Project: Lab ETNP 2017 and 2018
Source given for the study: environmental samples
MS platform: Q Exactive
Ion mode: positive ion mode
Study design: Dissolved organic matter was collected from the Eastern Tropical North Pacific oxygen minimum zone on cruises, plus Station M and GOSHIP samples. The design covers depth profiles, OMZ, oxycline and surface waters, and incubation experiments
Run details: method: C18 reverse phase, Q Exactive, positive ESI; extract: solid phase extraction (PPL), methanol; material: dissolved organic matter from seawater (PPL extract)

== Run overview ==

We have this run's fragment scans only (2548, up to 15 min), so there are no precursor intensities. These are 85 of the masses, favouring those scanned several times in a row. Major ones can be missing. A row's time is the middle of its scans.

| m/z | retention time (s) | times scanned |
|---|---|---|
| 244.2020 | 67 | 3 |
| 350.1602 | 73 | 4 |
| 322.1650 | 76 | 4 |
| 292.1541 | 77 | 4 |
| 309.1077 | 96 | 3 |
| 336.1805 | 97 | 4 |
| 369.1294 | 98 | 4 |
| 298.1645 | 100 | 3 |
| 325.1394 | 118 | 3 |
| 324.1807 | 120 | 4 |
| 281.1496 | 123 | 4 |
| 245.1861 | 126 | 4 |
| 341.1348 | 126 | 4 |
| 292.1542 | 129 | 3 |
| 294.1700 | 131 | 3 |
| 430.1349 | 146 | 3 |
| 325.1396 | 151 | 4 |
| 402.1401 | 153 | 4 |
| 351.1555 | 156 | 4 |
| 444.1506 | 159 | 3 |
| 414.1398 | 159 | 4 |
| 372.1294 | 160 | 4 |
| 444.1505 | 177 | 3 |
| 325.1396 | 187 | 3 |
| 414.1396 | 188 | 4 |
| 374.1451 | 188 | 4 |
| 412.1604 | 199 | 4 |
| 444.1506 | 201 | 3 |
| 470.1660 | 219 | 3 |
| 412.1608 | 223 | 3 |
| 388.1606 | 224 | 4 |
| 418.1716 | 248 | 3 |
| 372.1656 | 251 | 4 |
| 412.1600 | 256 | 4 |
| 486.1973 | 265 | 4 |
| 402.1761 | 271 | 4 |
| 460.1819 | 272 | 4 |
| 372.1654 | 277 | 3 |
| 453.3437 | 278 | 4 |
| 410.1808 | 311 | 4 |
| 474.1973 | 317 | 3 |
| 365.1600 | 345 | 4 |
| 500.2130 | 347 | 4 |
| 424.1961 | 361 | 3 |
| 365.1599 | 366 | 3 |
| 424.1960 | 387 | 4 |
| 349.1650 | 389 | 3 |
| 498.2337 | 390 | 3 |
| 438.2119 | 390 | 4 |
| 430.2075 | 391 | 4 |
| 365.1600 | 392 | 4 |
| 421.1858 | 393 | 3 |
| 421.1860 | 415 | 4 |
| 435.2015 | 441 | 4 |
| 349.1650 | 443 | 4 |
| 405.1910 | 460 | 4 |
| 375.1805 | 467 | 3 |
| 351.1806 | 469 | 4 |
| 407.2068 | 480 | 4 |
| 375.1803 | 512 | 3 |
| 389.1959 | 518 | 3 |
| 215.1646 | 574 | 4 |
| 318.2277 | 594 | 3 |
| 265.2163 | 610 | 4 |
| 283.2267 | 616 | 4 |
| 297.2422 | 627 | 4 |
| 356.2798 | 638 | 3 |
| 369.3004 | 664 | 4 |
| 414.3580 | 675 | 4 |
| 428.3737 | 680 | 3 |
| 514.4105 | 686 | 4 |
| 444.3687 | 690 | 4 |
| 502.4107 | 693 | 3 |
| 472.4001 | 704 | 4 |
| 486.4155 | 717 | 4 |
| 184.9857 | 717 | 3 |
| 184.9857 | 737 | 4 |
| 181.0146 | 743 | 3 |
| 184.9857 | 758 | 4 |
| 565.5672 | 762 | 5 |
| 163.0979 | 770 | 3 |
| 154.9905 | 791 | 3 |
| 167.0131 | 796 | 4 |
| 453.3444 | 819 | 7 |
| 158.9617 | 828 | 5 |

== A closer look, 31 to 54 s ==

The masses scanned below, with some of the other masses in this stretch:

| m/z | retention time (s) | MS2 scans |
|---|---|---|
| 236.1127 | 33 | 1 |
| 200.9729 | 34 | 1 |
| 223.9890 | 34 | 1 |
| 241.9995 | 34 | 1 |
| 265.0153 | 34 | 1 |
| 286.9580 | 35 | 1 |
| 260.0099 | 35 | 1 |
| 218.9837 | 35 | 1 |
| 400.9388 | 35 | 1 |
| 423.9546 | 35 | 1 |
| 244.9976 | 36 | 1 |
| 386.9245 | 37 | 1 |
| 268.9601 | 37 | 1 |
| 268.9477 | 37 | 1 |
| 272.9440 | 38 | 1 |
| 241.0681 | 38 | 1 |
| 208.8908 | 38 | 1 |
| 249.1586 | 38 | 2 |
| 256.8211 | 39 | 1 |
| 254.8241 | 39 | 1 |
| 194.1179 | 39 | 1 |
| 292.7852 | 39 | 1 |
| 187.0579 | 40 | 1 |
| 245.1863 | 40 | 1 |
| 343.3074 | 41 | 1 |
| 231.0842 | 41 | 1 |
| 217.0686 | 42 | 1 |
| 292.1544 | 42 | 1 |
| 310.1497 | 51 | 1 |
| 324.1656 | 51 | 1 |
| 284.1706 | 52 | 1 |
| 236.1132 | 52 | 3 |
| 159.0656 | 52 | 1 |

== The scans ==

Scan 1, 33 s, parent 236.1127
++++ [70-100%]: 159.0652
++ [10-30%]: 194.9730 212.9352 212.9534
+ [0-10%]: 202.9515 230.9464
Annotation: Likely triacetin, CC(=O)OCC(COC(C)=O)OC(C)=O (C9H14O6, [M+NH4]+). (p = 0.71).
Structure candidates for C9H14O6 [M+NH4]+, most likely first: triacetin, CC(=O)OCC(COC(C)=O)OC(C)=O 0.71 | 1,1-diacetyloxypropan-2-yl acetate, CC(=O)OC(C)C(OC(C)=O)OC(C)=O 0.06 | [2-acetyloxy-2-(2-oxopropoxy)ethyl] acetate, CC(=O)COC(COC(C)=O)OC(C)=O 0.04 | (5-acetyloxy-1,4-dioxan-2-yl)methyl acetate, CC(=O)OCC1COC(OC(C)=O)CO1 0.04 | 2,2-diacetyloxypropyl acetate, CC(=O)OCC(C)(OC(C)=O)OC(C)=O 0.03 | something else 0.12
Peak assignments: 159.0652 = C7H11O4+ loss of C2H7NO2

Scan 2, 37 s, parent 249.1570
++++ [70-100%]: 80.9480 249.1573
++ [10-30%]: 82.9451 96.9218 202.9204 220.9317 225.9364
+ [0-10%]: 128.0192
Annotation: The ion is C12H22N2NaO2+. Another ion of the same compound would help confirm this. Much of the strong signal is not assigned to this ion.

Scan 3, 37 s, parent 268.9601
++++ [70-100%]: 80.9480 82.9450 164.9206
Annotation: Likely inorganic or metal-containing ion. (p = 0.80)

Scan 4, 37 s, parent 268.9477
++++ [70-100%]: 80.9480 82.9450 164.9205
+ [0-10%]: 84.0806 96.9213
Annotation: Likely inorganic or metal-containing ion. (p = 0.80)

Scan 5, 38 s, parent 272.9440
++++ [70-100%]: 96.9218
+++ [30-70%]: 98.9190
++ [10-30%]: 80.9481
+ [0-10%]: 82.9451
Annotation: Likely inorganic or metal-containing ion. (p = 0.80)

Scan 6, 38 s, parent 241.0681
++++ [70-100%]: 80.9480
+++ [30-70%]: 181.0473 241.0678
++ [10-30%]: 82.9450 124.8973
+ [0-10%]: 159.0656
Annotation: Elutes with scan 1, and together they fit one molecule, C9H14O6, as [M+NH4]+ there and [M+Na]+ here. The ion is then C9H14NaO6+.

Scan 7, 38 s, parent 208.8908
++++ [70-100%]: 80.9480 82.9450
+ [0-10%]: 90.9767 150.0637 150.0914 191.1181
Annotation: Likely inorganic or metal-containing ion. (p = 0.80)

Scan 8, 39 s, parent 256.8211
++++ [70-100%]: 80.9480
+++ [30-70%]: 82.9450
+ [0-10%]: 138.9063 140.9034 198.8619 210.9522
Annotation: Likely inorganic or metal-containing ion. (p = 0.80)

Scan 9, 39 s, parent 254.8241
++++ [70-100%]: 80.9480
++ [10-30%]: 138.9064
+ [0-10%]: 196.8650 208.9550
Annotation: Likely inorganic or metal-containing ion. (p = 0.80)

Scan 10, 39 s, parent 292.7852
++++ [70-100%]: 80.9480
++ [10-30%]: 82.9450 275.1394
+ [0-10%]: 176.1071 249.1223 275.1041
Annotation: Likely inorganic or metal-containing ion. This scan alone may not settle the call. (p = 0.78)

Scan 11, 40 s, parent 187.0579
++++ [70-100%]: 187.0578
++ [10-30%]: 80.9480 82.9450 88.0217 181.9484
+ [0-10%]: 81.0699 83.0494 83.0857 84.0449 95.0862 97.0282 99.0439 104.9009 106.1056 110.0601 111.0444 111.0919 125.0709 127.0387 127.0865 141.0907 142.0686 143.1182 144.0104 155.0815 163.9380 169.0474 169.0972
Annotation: Best ion formula, uncertain: C6H12NaO5+. This scan alone may not settle the call.

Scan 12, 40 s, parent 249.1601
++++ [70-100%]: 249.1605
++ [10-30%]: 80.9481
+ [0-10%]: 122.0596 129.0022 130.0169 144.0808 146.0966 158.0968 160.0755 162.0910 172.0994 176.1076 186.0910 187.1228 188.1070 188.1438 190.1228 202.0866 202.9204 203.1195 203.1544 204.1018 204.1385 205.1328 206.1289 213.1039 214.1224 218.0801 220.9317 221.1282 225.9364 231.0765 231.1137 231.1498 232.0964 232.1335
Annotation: Best ion formula, uncertain: C14H21N2O2+. The call may need more than this one scan.

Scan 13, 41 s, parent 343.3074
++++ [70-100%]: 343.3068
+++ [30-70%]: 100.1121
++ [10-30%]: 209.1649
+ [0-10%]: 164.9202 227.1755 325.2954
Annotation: Tentatively N,N'-bis(6-aminohexyl)hexanediamide, NCCCCCCNC(=O)CCCCC(=O)NCCCCCCN or a related isomer (C18H38N4O2, [M+H]+). (p = 0.51).
Structure candidates for C18H38N4O2 [M+H]+, most likely first: N,N'-bis(6-aminohexyl)hexanediamide, NCCCCCCNC(=O)CCCCC(=O)NCCCCCCN 0.35 | something else 0.65
Peak assignments: 343.3068 = C18H39N4O2+ (precursor) | 325.2954 = C18H37N4O+ loss of H2O | 227.1755 = C12H23N2O2+ | 100.1121 = C6H14N+

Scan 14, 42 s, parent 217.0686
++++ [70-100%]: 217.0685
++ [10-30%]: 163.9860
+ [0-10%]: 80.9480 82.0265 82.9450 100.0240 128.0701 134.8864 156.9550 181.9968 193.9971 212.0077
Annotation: Likely inorganic or metal-containing ion. This scan alone may not settle the call. (p = 0.78)

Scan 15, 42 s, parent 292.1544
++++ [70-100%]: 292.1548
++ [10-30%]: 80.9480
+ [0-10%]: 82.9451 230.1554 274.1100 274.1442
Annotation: The ion is C16H22NO4+. This scan alone may not settle the call.

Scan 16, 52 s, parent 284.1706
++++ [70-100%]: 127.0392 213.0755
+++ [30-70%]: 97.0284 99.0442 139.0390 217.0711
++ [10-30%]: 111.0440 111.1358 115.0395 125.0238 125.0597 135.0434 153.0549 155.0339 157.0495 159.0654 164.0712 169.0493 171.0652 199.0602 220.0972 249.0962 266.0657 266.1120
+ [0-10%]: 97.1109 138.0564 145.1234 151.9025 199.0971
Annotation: Formula: undetermined. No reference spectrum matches.

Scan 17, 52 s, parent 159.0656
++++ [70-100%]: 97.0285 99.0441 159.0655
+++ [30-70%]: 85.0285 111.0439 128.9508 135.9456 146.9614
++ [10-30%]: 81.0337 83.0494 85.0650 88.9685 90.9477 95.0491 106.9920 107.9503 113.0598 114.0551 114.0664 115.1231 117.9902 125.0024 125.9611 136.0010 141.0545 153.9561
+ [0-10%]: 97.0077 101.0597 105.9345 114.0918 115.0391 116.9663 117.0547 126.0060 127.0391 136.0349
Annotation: Losses from the precursor: H2O to 141.0545, CH2O2 to 113.0598, C2H4O2 to 99.0441, C2H2O3 to 85.0650. Low-mass fragments fit 141.0545 C7H9O3+, 117.0547 C5H9O3+, 114.0664 C4H8N3O+, 114.0551 C5H8NO2+, 113.0598 C6H9O2+, 111.0439 C6H7O2+, 101.0597 C5H9O2+, 99.0441 C5H7O2+, 97.0285 C5H5O2+, 95.0491 C6H7O+, 85.0650 C5H9O+, 85.0285 C4H5O2+, 83.0494 C5H7O+, 81.0337 C5H5O+. Formula: undetermined. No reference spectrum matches.

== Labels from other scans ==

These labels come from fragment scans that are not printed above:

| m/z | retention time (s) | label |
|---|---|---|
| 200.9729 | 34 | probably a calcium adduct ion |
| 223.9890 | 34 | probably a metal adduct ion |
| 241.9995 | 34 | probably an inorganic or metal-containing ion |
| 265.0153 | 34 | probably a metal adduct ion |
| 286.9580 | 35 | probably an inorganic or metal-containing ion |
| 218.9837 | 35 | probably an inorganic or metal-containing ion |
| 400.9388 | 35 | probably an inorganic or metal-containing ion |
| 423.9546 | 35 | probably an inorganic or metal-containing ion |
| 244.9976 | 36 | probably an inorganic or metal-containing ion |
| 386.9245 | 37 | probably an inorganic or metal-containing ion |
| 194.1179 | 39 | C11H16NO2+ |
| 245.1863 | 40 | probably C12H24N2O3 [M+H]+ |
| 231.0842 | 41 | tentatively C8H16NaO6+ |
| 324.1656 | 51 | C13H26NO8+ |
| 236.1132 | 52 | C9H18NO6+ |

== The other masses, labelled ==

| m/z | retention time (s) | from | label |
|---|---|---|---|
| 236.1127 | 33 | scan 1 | likely triacetin, C9H14O6 [M+NH4]+ |
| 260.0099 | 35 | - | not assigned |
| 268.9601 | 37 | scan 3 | probably an inorganic or metal-containing ion |
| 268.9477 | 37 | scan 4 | probably an inorganic or metal-containing ion |
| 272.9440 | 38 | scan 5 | probably an inorganic or metal-containing ion |
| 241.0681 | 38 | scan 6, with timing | probably [M+Na]+ of the molecule that gives 236.1127 (likely triacetin) |
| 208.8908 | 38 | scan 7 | probably an inorganic or metal-containing ion |
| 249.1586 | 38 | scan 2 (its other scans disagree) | probably C12H22N2NaO2+ (the spectrum may be mixed) |
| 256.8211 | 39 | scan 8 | probably an inorganic or metal-containing ion |
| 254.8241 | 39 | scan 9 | probably an inorganic or metal-containing ion |
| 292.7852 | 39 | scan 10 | probably an inorganic or metal-containing ion |
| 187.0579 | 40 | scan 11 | tentatively C6H12NaO5+ |
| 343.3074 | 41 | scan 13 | tentatively N,N'-bis(6-aminohexyl)hexanediamide or an isomer, C18H38N4O2 [M+H]+, usually a lab contaminant |
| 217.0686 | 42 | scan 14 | probably an inorganic or metal-containing ion |
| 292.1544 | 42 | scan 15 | probably C16H22NO4+ |
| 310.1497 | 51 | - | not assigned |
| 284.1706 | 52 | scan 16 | not assigned |
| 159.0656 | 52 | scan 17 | not assigned |

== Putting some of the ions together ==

- At 33 s, 2 masses probably come from one molecule, likely triacetin (C9H14O6): 236.1127 [M+NH4]+ and 241.0681 [M+Na]+.